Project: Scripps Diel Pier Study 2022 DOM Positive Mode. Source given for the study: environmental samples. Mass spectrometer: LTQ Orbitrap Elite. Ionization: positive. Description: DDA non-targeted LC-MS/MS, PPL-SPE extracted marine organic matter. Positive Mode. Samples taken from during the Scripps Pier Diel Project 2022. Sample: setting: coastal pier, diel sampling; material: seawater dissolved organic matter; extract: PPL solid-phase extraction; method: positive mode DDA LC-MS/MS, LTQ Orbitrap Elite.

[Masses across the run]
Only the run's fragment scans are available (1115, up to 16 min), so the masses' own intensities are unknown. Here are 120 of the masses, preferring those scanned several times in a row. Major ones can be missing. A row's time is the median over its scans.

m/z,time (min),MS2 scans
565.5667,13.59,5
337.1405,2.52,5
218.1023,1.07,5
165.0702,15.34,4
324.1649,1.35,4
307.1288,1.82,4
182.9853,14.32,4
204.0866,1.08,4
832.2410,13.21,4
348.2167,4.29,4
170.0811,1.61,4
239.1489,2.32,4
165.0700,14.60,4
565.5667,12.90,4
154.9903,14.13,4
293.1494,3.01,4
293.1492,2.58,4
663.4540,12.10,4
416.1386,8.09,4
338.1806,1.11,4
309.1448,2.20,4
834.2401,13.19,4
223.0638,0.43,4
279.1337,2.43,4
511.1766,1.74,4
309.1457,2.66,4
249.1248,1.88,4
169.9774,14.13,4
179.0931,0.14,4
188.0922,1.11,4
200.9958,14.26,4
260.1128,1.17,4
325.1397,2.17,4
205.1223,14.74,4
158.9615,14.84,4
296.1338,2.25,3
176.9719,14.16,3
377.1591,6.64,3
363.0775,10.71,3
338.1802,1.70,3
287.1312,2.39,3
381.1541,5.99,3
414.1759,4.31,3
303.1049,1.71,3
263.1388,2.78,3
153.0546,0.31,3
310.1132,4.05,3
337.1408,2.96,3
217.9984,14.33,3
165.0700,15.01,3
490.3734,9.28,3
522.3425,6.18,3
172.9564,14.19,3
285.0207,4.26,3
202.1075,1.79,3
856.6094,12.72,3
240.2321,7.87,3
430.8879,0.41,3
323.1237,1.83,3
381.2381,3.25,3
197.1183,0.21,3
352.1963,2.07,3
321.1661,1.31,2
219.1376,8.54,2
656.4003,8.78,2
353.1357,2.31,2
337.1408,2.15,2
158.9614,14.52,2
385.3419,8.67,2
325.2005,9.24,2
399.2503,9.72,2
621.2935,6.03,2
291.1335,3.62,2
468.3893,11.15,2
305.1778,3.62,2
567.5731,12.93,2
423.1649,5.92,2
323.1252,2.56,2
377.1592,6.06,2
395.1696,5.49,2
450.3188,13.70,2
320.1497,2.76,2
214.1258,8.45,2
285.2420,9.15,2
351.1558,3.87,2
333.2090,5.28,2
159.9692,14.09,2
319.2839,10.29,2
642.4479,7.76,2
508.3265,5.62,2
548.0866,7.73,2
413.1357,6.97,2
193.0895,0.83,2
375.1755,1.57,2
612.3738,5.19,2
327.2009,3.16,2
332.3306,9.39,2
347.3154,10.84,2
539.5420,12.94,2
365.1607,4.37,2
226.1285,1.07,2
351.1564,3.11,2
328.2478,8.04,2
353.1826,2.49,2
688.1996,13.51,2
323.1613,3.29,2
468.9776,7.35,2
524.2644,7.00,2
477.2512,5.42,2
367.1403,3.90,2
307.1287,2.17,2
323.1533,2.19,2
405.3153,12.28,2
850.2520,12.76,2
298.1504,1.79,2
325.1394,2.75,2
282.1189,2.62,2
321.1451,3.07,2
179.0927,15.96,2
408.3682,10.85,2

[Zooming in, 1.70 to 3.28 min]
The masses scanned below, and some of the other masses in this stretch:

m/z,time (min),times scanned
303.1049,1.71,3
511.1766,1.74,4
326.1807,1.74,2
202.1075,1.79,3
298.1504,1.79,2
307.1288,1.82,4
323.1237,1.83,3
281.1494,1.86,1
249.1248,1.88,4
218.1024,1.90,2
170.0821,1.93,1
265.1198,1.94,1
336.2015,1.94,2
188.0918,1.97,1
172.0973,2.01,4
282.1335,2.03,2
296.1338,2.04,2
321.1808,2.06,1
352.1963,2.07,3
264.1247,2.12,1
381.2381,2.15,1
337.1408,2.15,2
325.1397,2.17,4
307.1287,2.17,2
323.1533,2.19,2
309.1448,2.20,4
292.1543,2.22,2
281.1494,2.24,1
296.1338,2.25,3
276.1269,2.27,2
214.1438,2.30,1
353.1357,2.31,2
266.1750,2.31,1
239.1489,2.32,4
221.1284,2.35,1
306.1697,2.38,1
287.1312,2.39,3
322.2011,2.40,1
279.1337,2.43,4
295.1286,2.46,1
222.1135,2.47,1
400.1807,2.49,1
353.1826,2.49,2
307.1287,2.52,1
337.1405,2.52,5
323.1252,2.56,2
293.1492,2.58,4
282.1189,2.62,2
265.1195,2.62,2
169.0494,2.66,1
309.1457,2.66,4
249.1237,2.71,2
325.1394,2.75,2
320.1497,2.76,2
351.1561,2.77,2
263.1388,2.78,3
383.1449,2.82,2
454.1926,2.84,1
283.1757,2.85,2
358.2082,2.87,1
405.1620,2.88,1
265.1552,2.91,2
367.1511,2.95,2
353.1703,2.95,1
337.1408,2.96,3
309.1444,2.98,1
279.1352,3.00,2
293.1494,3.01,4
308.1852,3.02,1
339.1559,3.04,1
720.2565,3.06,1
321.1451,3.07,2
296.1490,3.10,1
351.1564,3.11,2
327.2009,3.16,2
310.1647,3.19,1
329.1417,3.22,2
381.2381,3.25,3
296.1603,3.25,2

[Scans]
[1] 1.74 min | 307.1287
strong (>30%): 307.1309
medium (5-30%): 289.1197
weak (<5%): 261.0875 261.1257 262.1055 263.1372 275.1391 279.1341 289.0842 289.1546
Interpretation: Mass differences fit CO to 279.1341, C2H6O to 261.0875. No formula scored well. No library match.

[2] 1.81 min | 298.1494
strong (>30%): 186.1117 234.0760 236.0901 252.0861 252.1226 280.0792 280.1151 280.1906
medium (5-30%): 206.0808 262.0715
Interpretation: No formula scored well. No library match.

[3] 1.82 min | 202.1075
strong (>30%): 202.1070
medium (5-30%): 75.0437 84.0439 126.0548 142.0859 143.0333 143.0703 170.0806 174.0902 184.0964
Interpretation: The ion is C9H16NO4+. Estimated probability 1.00.
Annotated peaks:
- m/z 202.1070 C9H16NO4+ precursor
- m/z 184.0964 C9H14NO3+ (H2O lost)
- m/z 170.0806 C8H12NO3+ (CH4O lost)
- m/z 143.0703 C7H11O3+ (C2H5NO lost)
- m/z 143.0333 C6H7O4+ (C3H9N lost)
- m/z 142.0859 C7H12NO2+ (C2H4O2 lost)
- m/z 126.0548 C6H8NO2+ (C3H8O2 lost)
- m/z 84.0439 C4H6NO+ (C5H10O3 lost)
- m/z 75.0437 C3H7O2+ (C6H9NO2 lost)

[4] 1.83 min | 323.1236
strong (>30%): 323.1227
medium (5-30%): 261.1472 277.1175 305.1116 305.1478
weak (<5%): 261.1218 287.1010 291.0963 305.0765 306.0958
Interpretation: The ion is C15H19N2O6+. Estimated probability 0.99.
Annotated peaks:
- m/z 323.1227 C15H19N2O6+ precursor
- m/z 306.0958 C15H16NO6+ (NH3 lost)
- m/z 305.1116 C15H17N2O5+ (H2O lost)
- m/z 291.0963 C14H15N2O5+ (CH4O lost)
- m/z 287.1010 C15H15N2O4+ (2 H2O lost)
- m/z 277.1175 C14H17N2O4+ (CH2O2 lost)
- m/z 261.1218 C14H17N2O3+ (CH2O3 lost)

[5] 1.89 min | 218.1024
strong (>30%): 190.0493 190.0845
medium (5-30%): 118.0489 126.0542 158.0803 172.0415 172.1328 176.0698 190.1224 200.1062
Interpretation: Mass differences fit C2H4O2 to 158.0803. By mass alone: 158.0803 C7H12NO3+, 126.0542 C6H8NO2+, 118.0489 C4H8NO3+. No formula scored well. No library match.

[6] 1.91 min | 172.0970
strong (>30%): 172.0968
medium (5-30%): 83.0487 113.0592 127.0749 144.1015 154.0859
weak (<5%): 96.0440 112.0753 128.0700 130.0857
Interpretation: Best ion formula, uncertain: C8H14NO3+. Estimated probability 0.85.
Annotated peaks:
- m/z 172.0968 C8H14NO3+ precursor
- m/z 154.0859 C8H12NO2+ (H2O lost)
- m/z 144.1015 C7H14NO2+ (CO lost)
- m/z 130.0857 C6H12NO2+ (C2H2O lost)
- m/z 128.0700 C6H10NO2+ (C2H4O lost)
- m/z 127.0749 C7H11O2+ (CH3NO lost)
- m/z 113.0592 C6H9O2+ (C2H5NO lost)
- m/z 112.0753 C6H10NO+ (C2H4O2 lost)
- m/z 96.0440 C5H6NO+ (C3H8O2 lost)
- m/z 83.0487 C5H7O+ (C3H7NO2 lost)

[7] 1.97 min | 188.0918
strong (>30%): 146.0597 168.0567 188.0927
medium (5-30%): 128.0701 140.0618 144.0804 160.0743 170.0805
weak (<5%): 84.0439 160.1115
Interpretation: Best ion formula, uncertain: C8H14NO4+. The call may need more than this one scan.

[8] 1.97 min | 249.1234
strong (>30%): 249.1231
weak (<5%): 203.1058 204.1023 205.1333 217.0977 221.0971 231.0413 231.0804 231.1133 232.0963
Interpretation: The ion is C13H17N2O3+. A better scan would help confirm this.

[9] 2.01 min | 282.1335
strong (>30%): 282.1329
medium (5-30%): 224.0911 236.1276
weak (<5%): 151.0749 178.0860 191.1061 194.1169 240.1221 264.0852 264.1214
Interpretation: C14H20NO5+; most likely C14H19NO5 as [M+H]+. No structure assigned. Estimated probability 0.91.
Annotated peaks:
- m/z 282.1329 C14H20NO5+ precursor
- m/z 264.1214 C14H18NO4+ (H2O lost)
- m/z 240.1221 C12H18NO4+ (C2H2O lost)
- m/z 236.1276 C13H18NO3+ (CH2O2 lost)
- m/z 224.0911 C11H14NO4+ (C3H6O lost)
- m/z 194.1169 C11H16NO2+ (C3H4O3 lost)
- m/z 191.1061 C12H15O2+ (C2H5NO3 lost)
- m/z 178.0860 C10H12NO2+ (C4H8O3 lost)
- m/z 151.0749 C9H11O2+ (C5H9NO3 lost)
Candidates for C14H19NO5 [M+H]+, with the chance of each:
- CC(=O)C=CC=C(C)C1CNC(C(=O)O)C1CC(=O)O (in silico) (22%)
- something else (78%)

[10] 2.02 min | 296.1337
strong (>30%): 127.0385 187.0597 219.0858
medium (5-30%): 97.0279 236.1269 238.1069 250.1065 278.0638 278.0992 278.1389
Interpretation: C11H22NO8+; most likely C11H18O8 as [M+NH4]+. No structure assigned. Estimated probability 0.91.
Annotated peaks:
- m/z 219.0858 C9H15O6+ (C2H7NO2 lost)
- m/z 187.0597 C8H11O5+
- m/z 127.0385 C6H7O3+
- m/z 97.0279 C5H5O2+

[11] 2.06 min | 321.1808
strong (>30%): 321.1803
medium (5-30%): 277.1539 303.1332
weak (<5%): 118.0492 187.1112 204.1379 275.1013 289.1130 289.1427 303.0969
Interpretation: Likely metal adduct ion. Estimated probability 0.50.

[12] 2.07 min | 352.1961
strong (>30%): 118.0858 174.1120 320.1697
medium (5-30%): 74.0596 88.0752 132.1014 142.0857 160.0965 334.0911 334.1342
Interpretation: C15H30NO8+; most likely C15H29NO8 as [M+H]+. No structure assigned. Estimated probability 0.77.
Annotated peaks:
- m/z 320.1697 C14H26NO7+ (CH4O lost)
- m/z 174.1120 C8H16NO3+ (C7H14O5 lost)
- m/z 160.0965 C7H14NO3+ (C8H16O5 lost)
- m/z 142.0857 C7H12NO2+
- m/z 132.1014 C6H14NO2+
- m/z 118.0858 C5H12NO2+
- m/z 88.0752 C4H10NO+
- m/z 74.0596 C3H8NO+

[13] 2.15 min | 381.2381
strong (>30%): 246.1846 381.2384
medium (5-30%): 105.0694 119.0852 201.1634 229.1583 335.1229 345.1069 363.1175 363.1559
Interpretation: By mass alone: 119.0852 C9H11+, 105.0694 C8H9+. No formula scored well. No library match.

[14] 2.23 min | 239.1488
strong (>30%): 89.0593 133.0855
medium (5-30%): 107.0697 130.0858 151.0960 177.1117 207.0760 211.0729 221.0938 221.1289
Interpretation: [M+H]+ of C10H22O6; a weak lead is pentaethylene glycol, OCCOCCOCCOCCOCCO or something close to it. Estimated probability 0.65.
Annotated peaks:
- m/z 177.1117 C8H17O4+ (C2H6O2 lost)
- m/z 151.0960 C6H15O4+ (C4H8O2 lost)
- m/z 133.0855 C6H13O3+ (C4H10O3 lost)
- m/z 107.0697 C4H11O3+ (C6H12O3 lost)
- m/z 89.0593 C4H9O2+ (C6H14O4 lost)
Candidates for C10H22O6 [M+H]+, with the chance of each:
- pentaethylene glycol, OCCOCCOCCOCCOCCO (43%)
- something else (57%)

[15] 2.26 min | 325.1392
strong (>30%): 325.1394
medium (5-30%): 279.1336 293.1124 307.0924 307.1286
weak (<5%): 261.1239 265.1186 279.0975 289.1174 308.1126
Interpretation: C15H21N2O6+; most likely C15H20N2O6 as [M+H]+. No structure assigned. Estimated probability 0.80.
Annotated peaks:
- m/z 325.1394 C15H21N2O6+ precursor
- m/z 308.1126 C15H18NO6+ (NH3 lost)
- m/z 307.1286 C15H19N2O5+ (H2O lost)
- m/z 293.1124 C14H17N2O5+ (CH4O lost)
- m/z 289.1174 C15H17N2O4+ (2 H2O lost)
- m/z 279.1336 C14H19N2O4+ (CH2O2 lost)
- m/z 279.0975 C13H15N2O5+ (C2H6O lost)

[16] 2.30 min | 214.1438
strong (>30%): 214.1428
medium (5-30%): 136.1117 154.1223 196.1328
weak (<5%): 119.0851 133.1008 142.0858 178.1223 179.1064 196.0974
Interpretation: C11H20NO3+; most likely C11H19NO3 as [M+H]+. No structure assigned. Estimated probability 0.98.
Annotated peaks:
- m/z 214.1428 C11H20NO3+ precursor
- m/z 196.1328 C11H18NO2+ (H2O lost)
- m/z 179.1064 C11H15O2+ (H2O + NH3 lost)
- m/z 178.1223 C11H16NO+ (2 H2O lost)
- m/z 154.1223 C9H16NO+ (C2H4O2 lost)
- m/z 142.0858 C7H12NO2+ (C4H8O lost)
- m/z 136.1117 C9H14N+ (C2H6O3 lost)
- m/z 133.1008 C10H13+
- m/z 119.0851 C9H11+

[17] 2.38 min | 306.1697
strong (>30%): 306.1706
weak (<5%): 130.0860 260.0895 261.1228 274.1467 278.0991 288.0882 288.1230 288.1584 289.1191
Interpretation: Best ion formula, uncertain: C17H24NO4+. A better scan would help confirm this.

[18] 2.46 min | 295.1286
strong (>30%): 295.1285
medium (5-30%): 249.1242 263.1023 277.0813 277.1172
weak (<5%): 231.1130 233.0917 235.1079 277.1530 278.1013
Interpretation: The ion is C14H19N2O5+. Estimated probability 1.00.
Annotated peaks:
- m/z 295.1285 C14H19N2O5+ precursor
- m/z 278.1013 C14H16NO5+ (NH3 lost)
- m/z 277.1172 C14H17N2O4+ (H2O lost)
- m/z 263.1023 C13H15N2O4+ (CH4O lost)
- m/z 235.1079 C12H15N2O3+ (C2H4O2 lost)
- m/z 233.0917 C12H13N2O3+ (C2H6O2 lost)

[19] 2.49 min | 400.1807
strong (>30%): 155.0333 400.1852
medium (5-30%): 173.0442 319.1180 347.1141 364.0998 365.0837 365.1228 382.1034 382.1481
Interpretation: By mass alone: 173.0442 C7H9O5+, 155.0333 C7H7O4+. No formula scored well. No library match.

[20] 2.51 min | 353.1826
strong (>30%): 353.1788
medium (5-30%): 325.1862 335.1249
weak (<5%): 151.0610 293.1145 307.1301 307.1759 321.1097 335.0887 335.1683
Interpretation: Mass differences fit CO to 325.1862. By mass alone: 151.0610 C6H7N4O+. Candidate ion formulas, none certain: C16H25N4O5+ 0.15. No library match.

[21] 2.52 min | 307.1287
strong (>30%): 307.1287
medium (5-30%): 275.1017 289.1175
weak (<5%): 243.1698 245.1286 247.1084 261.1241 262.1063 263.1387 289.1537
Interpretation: The ion is C15H19N2O5+. Estimated probability 0.99.
Annotated peaks:
- m/z 307.1287 C15H19N2O5+ precursor
- m/z 289.1175 C15H17N2O4+ (H2O lost)
- m/z 275.1017 C14H15N2O4+ (CH4O lost)
- m/z 263.1387 C14H19N2O3+ (CO2 lost)
- m/z 262.1063 C14H16NO4+ (CH3NO lost)
- m/z 245.1286 C14H17N2O2+ (CH2O3 lost)

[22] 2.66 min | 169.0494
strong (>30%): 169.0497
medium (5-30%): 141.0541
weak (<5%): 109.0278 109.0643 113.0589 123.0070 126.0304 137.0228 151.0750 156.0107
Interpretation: The ion is C8H9O4+. Estimated probability 1.00.
Annotated peaks:
- m/z 169.0497 C8H9O4+ precursor
- m/z 141.0541 C7H9O3+ (CO lost)
- m/z 137.0228 C7H5O3+ (CH4O lost)
- m/z 126.0304 C6H6O3+•
- m/z 113.0589 C6H9O2+ (C2O2 lost)
- m/z 109.0278 C6H5O2+ (C2H4O2 lost)

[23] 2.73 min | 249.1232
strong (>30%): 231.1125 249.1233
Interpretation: The ion is C13H17N2O3+. Estimated probability 0.96.
Annotated peaks:
- m/z 249.1233 C13H17N2O3+ precursor
- m/z 231.1125 C13H15N2O2+ (H2O lost)

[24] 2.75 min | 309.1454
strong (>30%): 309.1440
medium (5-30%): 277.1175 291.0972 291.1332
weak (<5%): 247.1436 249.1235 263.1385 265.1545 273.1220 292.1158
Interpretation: The ion is C15H21N2O5+. Estimated probability 1.00.
Annotated peaks:
- m/z 309.1440 C15H21N2O5+ precursor
- m/z 291.1332 C15H19N2O4+ (H2O lost)
- m/z 277.1175 C14H17N2O4+ (CH4O lost)
- m/z 273.1220 C15H17N2O3+ (2 H2O lost)
- m/z 265.1545 C14H21N2O3+ (CO2 lost)
- m/z 263.1385 C14H19N2O3+ (CH2O2 lost)
- m/z 249.1235 C13H17N2O3+ (C2H4O2 lost)
- m/z 247.1436 C14H19N2O2+ (CH2O3 lost)

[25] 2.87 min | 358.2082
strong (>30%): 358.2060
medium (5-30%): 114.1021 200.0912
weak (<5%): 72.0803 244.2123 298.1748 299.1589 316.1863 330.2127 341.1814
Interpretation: C15H27N5O5, seen as [M+H]+. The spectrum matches 3-[[(2S)-1-(4-carbamimidamidobutylamino)-4-methyl-1-oxopentan-2-yl]carbamoyl]oxirane-2-carboxylic acid, CC(C)CC(NC(=O)C1OC1C(=O)O)C(=O)NCCCCN=C(N)N (MSI level 2). Isomers are not excluded.
Annotated peaks:
- m/z 358.2060 C15H28N5O5+ precursor
- m/z 341.1814 C15H25N4O5+ (NH3 lost)
- m/z 330.2127 C14H28N5O4+ (CO lost)
- m/z 316.1863 C14H26N3O5+ (CH2N2 lost)
- m/z 299.1589 C14H23N2O5+ (CH5N3 lost)
- m/z 298.1748 C14H24N3O4+ (CH4N2O lost)
- m/z 244.2123 C11H26N5O+ (C4H2O4 lost)
- m/z 200.0912 C9H14NO4+ (C6H14N4O lost)
- m/z 114.1021 C5H12N3+
- m/z 72.0803 C4H10N+

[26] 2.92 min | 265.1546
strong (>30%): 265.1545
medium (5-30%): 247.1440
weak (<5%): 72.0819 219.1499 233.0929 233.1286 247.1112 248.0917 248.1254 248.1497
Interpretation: The ion is C14H21N2O3+. Estimated probability 1.00.
Annotated peaks:
- m/z 265.1545 C14H21N2O3+ precursor
- m/z 247.1440 C14H19N2O2+ (H2O lost)
- m/z 233.1286 C13H17N2O2+ (CH4O lost)
Candidates for C14H20N2O3 [M+H]+, with the chance of each:
- CC(C)C(NC(=O)CNCc1ccccc1)C(=O)O (5%)
- Phenylalanylvaline, CC(C)C(NC(=O)C(N)Cc1ccccc1)C(=O)O (4%)
- Valylphenylalanine, CC(C)C(N)C(=O)NC(Cc1ccccc1)C(=O)O (4%)
- something else (87%)

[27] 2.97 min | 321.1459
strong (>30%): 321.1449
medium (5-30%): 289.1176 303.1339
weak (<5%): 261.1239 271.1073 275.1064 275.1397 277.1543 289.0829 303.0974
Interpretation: Mass differences fit H2O to 303.1339, CH2O2 to 275.1397, C2H4O2 to 261.1239. No formula scored well. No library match.

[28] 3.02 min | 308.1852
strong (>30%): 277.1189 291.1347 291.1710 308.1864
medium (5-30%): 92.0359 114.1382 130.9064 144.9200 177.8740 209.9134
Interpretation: Best ion formula, uncertain: C17H26NO4+. Some main peaks are unassigned, so the spectrum may be mixed.

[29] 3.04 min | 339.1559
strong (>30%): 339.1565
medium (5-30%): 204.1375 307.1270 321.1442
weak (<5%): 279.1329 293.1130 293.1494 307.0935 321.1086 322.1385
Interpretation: Mass differences fit H2O to 321.1442, CH2O2 to 293.1494, C2H6O to 293.1130. No formula scored well. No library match.

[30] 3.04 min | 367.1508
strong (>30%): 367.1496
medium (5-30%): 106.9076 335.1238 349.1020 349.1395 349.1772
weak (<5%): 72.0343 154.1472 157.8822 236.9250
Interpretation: Best ion formula, uncertain: C20H24NaO5+.

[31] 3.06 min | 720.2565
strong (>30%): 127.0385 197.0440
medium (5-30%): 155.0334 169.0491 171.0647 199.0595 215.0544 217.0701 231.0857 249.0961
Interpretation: C27H46NO21+; most likely C27H42O21 as [M+NH4]+. No structure assigned. Estimated probability 0.87.
Annotated peaks:
- m/z 249.0961 C10H17O7+
- m/z 231.0857 C10H15O6+
- m/z 217.0701 C9H13O6+
- m/z 215.0544 C9H11O6+
- m/z 199.0595 C9H11O5+
- m/z 197.0440 C9H9O5+
- m/z 171.0647 C8H11O4+
- m/z 169.0491 C8H9O4+
- m/z 155.0334 C7H7O4+
- m/z 127.0385 C6H7O3+

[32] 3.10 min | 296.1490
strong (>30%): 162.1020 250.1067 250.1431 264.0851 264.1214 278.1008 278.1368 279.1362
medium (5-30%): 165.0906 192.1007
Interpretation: C15H22NO5+; most likely C15H21NO5 as [M+H]+. No structure assigned. Estimated probability 0.85.
Annotated peaks:
- m/z 278.1368 C15H20NO4+ (H2O lost)
- m/z 264.1214 C14H18NO4+ (CH4O lost)
- m/z 250.1431 C14H20NO3+ (CH2O2 lost)
- m/z 250.1067 C13H16NO4+ (C2H6O lost)
- m/z 192.1007 C11H14NO2+ (C4H8O3 lost)
- m/z 165.0906 C10H13O2+ (C5H9NO3 lost)

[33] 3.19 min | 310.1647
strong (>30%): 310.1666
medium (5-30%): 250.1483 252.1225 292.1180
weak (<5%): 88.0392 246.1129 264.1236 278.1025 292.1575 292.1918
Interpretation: The ion is C16H24NO5+. A better scan would help confirm this.

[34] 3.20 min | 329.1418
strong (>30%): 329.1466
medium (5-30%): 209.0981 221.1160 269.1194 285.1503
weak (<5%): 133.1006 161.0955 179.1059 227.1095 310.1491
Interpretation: Mass differences fit CO2 to 285.1503, C2H4O2 to 269.1194. By mass alone: 133.1006 C10H13+. Candidate ion formulas, none certain: C16H25O5S+ 0.11. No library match.

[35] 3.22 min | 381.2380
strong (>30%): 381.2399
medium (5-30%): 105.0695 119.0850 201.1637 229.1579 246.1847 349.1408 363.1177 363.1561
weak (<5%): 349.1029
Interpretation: By mass alone: 119.0850 C9H11+, 105.0695 C8H9+. No formula scored well. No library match.

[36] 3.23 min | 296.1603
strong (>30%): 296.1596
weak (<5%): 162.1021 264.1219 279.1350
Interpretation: C14H22N3O4+; most likely C14H21N3O4 as [M+H]+. No structure assigned.

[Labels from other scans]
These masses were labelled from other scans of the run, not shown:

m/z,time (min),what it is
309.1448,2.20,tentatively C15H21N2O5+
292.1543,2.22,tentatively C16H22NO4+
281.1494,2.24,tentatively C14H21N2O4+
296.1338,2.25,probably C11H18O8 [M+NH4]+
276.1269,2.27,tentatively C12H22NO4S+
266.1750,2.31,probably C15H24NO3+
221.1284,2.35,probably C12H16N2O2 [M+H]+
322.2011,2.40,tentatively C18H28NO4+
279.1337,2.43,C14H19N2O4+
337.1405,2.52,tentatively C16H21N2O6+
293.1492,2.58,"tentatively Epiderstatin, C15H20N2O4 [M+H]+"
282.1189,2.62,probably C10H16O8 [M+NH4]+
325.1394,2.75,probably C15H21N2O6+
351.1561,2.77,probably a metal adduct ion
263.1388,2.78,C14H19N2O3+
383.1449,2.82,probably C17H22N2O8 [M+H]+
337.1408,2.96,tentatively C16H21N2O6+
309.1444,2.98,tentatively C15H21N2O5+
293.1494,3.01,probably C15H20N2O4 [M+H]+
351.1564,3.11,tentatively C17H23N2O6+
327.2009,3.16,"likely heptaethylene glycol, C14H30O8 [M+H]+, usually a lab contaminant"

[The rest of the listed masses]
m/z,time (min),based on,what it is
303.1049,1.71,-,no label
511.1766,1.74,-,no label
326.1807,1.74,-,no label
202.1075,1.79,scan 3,C9H16NO4+
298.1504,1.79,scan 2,no label
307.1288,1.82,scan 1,no label
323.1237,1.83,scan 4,C15H19N2O6+
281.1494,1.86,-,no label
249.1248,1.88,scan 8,probably C13H17N2O3+
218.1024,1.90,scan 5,no label
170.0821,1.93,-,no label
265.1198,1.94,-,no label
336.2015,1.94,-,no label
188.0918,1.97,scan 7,tentatively C8H14NO4+
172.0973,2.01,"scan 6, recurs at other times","tentatively C8H14NO3+ (perhaps background, or a peak's tail)"
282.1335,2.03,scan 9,probably C14H19NO5 [M+H]+
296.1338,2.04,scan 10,probably C11H18O8 [M+NH4]+
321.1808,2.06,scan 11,probably a metal adduct ion
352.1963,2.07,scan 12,probably C15H29NO8 [M+H]+
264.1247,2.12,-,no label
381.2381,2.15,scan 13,no label
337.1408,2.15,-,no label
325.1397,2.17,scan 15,probably C15H20N2O6 [M+H]+
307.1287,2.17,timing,probably [M+H-H2O]+ of the molecule that gives 325.1397 (C15H20N2O6)
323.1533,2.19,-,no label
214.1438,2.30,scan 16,probably C11H19NO3 [M+H]+
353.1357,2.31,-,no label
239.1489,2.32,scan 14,"tentatively pentaethylene glycol or an isomer, C10H22O6 [M+H]+, usually a lab contaminant"
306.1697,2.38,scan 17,tentatively C17H24NO4+
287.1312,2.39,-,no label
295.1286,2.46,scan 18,C14H19N2O5+
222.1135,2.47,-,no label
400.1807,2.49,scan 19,no label
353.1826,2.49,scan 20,no label
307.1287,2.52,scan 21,C15H19N2O5+
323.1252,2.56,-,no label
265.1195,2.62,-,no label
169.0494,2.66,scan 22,C8H9O4+
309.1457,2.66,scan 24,C15H21N2O5+
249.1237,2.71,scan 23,C13H17N2O3+
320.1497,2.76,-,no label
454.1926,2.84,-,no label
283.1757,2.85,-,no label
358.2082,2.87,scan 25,"putatively 3-[[(2S)-1-(4-carbamimidamidobutylamino)-4-methyl-1-oxopentan-2-yl]carbamoyl]oxirane-2-carboxylic acid or an isomer, C15H27N5O5 [M+H]+, usually a lab contaminant"
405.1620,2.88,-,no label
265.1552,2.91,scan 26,C14H21N2O3+
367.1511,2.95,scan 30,tentatively C20H24NaO5+
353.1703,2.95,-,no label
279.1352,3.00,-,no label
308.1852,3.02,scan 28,tentatively C17H26NO4+ (the spectrum may be mixed)
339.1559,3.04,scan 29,no label
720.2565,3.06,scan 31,probably C27H42O21 [M+NH4]+
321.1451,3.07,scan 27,no label
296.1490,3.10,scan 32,probably C15H21NO5 [M+H]+
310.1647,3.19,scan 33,probably C16H24NO5+
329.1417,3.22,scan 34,no label
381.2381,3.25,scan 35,no label
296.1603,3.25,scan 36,probably C14H21N3O4 [M+H]+

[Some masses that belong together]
- At 2.17 min, 2 masses probably come from one molecule, C15H20N2O6: 325.1397 [M+H]+ and 307.1287 [M+H-H2O]+.